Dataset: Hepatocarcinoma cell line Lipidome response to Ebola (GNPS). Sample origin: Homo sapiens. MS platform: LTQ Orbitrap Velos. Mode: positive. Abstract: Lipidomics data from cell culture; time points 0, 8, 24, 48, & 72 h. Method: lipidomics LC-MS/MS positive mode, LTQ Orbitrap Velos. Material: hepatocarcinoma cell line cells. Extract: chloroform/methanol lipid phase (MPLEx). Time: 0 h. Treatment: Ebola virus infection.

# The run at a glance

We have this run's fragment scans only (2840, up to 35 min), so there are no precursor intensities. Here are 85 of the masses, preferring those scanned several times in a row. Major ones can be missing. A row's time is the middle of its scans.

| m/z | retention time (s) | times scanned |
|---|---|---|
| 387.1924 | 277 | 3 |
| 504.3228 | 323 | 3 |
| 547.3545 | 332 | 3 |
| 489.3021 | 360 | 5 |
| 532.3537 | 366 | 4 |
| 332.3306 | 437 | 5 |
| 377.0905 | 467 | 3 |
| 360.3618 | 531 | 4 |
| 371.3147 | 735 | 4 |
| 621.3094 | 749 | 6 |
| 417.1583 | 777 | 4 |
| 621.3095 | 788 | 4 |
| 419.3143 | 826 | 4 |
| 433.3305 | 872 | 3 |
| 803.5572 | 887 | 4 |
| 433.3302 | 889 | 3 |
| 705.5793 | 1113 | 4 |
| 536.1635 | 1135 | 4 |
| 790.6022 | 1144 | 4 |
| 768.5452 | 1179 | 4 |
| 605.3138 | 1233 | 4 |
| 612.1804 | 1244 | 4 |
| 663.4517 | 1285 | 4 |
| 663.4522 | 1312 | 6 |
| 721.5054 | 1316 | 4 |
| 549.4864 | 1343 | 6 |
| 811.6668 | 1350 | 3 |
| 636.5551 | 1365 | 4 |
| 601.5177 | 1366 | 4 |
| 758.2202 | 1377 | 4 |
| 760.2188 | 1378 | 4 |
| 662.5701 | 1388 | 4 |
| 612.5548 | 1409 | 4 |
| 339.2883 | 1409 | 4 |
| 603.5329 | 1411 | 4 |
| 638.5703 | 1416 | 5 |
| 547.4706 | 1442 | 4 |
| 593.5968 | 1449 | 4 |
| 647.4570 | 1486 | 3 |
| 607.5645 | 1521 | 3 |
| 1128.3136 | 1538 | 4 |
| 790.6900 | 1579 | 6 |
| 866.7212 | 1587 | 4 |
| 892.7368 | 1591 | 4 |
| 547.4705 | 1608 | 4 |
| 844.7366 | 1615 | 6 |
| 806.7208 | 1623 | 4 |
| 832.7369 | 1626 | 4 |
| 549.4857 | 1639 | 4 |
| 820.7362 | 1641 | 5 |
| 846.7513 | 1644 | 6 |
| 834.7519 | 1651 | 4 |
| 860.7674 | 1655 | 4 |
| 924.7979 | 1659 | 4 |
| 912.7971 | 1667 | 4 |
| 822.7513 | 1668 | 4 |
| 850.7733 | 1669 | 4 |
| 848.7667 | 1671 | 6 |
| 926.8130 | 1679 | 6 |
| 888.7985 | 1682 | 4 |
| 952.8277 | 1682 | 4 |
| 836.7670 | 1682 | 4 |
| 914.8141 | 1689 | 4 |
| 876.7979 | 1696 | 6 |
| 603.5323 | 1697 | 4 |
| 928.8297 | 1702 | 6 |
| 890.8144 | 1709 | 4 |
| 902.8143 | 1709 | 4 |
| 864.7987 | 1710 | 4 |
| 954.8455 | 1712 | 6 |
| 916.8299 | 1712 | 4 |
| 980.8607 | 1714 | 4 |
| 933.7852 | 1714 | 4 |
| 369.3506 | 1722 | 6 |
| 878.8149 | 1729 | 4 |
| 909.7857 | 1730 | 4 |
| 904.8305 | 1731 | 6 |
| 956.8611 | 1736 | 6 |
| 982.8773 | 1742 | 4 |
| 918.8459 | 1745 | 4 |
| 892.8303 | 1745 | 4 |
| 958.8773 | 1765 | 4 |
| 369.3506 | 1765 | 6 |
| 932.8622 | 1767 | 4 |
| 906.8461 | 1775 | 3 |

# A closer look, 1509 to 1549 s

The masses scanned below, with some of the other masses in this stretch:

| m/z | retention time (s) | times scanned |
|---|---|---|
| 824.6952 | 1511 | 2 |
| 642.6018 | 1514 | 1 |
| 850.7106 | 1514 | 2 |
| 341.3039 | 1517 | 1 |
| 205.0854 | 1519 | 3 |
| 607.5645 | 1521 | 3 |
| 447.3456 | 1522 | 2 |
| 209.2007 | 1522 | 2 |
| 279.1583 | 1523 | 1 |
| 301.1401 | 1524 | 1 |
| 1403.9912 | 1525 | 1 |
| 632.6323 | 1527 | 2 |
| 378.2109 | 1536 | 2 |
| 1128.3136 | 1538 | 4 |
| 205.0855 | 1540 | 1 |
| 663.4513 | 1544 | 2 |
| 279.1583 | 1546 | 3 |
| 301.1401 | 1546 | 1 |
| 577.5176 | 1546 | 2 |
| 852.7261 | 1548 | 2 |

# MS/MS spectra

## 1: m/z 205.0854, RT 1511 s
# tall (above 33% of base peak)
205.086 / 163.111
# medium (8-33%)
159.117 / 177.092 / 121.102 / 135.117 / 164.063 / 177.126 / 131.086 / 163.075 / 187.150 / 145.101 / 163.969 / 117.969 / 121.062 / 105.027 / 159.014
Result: Tentative composition C12H13O3+. A better scan would help confirm this.

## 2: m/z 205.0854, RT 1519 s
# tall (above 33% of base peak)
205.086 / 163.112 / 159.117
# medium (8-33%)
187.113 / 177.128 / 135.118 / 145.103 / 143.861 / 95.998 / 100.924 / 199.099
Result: Tentative composition C12H13O3+. A better scan would help confirm this.

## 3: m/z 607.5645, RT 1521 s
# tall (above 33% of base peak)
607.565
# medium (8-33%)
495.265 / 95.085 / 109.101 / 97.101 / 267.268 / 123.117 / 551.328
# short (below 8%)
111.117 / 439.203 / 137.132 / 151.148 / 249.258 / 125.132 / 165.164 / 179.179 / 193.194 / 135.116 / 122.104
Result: Composition C39H75O4+; not identified further. Likely class: Glycerolipids.
Fragment ions:
  95.085: C7H11+
  97.101: C7H13+
  109.101: C8H13+
  111.117: C8H15+
  123.117: C9H15+
  125.132: C9H17+
  137.132: C10H17+
  151.148: C11H19+
  165.164: C12H21+
  179.179: C13H23+
  249.258: C18H33+
  267.268: C18H35O+
  607.565: C39H75O4+ precursor

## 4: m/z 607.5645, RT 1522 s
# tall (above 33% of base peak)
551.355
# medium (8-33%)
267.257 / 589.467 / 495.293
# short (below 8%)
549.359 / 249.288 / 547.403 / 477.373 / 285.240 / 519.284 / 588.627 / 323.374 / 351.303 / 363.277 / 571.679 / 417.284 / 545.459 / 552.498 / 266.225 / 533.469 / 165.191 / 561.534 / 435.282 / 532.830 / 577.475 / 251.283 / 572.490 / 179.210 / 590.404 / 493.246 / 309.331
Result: Composition C39H75O4+; not identified further. A better scan would help confirm this.

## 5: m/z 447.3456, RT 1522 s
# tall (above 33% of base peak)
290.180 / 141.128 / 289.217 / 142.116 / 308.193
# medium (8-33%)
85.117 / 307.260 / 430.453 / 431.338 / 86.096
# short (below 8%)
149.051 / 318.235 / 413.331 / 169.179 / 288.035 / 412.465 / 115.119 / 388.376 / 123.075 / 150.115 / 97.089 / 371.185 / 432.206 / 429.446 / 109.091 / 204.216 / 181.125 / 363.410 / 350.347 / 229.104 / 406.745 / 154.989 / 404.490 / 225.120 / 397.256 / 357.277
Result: Tentative composition C28H47O4+. Much of the strong signal is not assigned to this ion.

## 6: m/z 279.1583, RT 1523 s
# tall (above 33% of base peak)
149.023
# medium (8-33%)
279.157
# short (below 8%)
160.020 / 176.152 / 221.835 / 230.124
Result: Likely formula C16H22O4 ([M+H]+, ion C16H23O4+). Likely class: Benzene and substituted derivatives.
Fragment ions:
  149.023: C8H5O3+
  279.157: C16H23O4+ precursor
Chance of each structure for C16H22O4 [M+H]+:
  Dibutyl phthalate, CCCCOC(=O)c1ccccc1C(=O)OCCCC: 0.27
  Diisobutyl phthalate, CC(C)COC(=O)c1ccccc1C(=O)OCC(C)C: 0.08
  Octyl hydrogen phthalate, CCCCCCCCOC(=O)c1ccccc1C(=O)O: 0.07
  other: 0.58

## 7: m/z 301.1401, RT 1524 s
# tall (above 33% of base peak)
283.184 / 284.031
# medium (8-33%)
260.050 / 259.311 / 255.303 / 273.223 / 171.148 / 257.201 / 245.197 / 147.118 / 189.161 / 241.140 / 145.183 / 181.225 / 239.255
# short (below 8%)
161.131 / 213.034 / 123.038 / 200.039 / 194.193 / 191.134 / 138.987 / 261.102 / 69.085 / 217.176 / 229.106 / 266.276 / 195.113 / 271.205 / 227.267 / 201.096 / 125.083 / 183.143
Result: Tentative composition C16H22NaO4+. A better scan would help confirm this.

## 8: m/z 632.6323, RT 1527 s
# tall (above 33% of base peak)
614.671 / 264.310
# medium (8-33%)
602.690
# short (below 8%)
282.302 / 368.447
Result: Composition C42H82NO2+; not identified further. A better scan would help confirm this. Much of the strong signal is not assigned to this ion.

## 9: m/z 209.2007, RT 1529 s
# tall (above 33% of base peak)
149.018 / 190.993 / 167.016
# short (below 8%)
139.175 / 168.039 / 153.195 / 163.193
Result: Composition C13H25N2+; not identified further. A better scan would help confirm this. Much of the strong signal is not assigned to this ion.

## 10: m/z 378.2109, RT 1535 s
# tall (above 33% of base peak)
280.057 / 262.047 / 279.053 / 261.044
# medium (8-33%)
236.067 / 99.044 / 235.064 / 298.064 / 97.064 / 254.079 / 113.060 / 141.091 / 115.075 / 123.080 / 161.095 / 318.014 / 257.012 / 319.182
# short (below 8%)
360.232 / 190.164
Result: Low-mass fragments fit 141.091 C8H13O2+, 115.075 C6H11O2+, 113.060 C6H9O2+, 99.044 C5H7O2+.

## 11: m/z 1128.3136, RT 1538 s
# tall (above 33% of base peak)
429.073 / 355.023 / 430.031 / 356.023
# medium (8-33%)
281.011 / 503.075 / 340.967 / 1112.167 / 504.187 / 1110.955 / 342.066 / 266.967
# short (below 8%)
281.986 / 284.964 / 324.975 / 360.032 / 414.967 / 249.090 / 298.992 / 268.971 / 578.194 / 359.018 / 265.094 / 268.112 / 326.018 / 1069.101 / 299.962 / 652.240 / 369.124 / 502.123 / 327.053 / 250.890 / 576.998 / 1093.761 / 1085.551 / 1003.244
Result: Likely siloxane background ion. A better scan would help confirm this.

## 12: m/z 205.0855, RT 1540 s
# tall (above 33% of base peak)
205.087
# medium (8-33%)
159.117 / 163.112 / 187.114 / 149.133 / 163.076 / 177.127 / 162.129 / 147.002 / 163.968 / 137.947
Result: Tentative composition C12H13O3+. A better scan would help confirm this.

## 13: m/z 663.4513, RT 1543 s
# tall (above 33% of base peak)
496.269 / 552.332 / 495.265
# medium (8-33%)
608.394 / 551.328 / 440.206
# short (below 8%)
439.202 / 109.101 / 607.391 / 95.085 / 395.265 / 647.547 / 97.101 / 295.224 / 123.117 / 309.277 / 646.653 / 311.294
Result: [M+H]+ of C42H63O4P, probably Tris(2,4-di-tert-butylphenyl)phosphate, CC(C)(C)c1ccc(OP(=O)(Oc2ccc(C(C)(C)C)cc2C(C)(C)C)Oc2ccc(C(C)(C)C)cc2C(C)(C)C)c(C(C)(C)C)c1.

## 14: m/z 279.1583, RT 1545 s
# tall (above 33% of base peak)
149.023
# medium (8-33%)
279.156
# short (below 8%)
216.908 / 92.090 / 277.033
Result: Likely formula C16H22O4 ([M+H]+, ion C16H23O4+).
Fragment ions:
  149.023: C8H5O3+
  279.156: C16H23O4+ precursor
Chance of each structure for C16H22O4 [M+H]+:
  Diisobutyl phthalate, CC(C)COC(=O)c1ccccc1C(=O)OCC(C)C: 0.27
  Dibutyl phthalate, CCCCOC(=O)c1ccccc1C(=O)OCCCC: 0.08
  Octyl hydrogen phthalate, CCCCCCCCOC(=O)c1ccccc1C(=O)O: 0.07
  other: 0.58

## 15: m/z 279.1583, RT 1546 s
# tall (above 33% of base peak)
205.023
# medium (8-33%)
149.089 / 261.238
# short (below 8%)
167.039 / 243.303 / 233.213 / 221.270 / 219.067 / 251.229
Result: Composition C16H23O4+; not identified further. A better scan would help confirm this. Much of the strong signal is not assigned to this ion.

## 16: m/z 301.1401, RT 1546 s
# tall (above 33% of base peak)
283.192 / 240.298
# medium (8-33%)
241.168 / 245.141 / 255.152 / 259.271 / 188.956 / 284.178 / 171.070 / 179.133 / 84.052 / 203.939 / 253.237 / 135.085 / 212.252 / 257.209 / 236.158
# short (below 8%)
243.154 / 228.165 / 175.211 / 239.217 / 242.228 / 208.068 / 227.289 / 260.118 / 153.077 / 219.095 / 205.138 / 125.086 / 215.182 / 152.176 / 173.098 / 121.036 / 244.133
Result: Tentative composition C16H22NaO4+. A better scan would help confirm this.

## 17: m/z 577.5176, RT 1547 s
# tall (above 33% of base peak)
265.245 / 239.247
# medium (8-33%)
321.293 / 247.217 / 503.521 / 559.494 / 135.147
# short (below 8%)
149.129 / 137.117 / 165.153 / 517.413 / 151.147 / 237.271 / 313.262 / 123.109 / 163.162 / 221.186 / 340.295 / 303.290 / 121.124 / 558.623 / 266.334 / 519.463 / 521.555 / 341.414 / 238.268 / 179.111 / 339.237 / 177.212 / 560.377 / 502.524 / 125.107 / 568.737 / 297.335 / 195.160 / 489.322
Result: Tentative composition C37H69O4+.

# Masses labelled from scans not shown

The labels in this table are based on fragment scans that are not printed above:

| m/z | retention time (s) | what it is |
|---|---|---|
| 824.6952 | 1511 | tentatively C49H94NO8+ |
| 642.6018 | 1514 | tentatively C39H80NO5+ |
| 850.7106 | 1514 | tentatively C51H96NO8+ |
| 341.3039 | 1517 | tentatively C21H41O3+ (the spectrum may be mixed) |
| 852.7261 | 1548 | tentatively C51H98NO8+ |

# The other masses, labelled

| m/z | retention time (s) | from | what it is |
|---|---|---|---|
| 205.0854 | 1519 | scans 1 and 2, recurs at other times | tentatively C12H13O3+ (perhaps background, or a peak's tail) |
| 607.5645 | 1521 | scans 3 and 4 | C39H75O4+ |
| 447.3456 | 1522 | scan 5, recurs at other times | tentatively C28H47O4+ (the spectrum may be mixed) (perhaps background, or a peak's tail) |
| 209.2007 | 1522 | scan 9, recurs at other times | probably C13H25N2+ (the spectrum may be mixed) (perhaps background, or a peak's tail) |
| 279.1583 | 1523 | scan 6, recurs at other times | probably C16H22O4 [M+H]+ (perhaps background, or a peak's tail) |
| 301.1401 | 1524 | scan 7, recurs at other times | tentatively C16H22NaO4+ (perhaps background, or a peak's tail) |
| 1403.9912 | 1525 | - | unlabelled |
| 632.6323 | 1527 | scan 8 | probably C42H82NO2+ (the spectrum may be mixed) |
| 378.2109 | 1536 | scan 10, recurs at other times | unlabelled (perhaps background, or a peak's tail) |
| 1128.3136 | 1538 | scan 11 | probably a siloxane background ion |
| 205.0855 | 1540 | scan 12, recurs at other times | tentatively C12H13O3+ (perhaps background, or a peak's tail) |
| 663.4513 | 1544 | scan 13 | likely Tris(2,4-di-tert-butylphenyl)phosphate, C42H63O4P [M+H]+, usually a lab contaminant |
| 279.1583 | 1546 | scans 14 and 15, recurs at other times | probably C16H22O4 [M+H]+ (perhaps background, or a peak's tail) |
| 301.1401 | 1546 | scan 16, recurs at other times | tentatively C16H22NaO4+ (perhaps background, or a peak's tail) |
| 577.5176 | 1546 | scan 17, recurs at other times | tentatively C37H69O4+ (perhaps background, or a peak's tail) |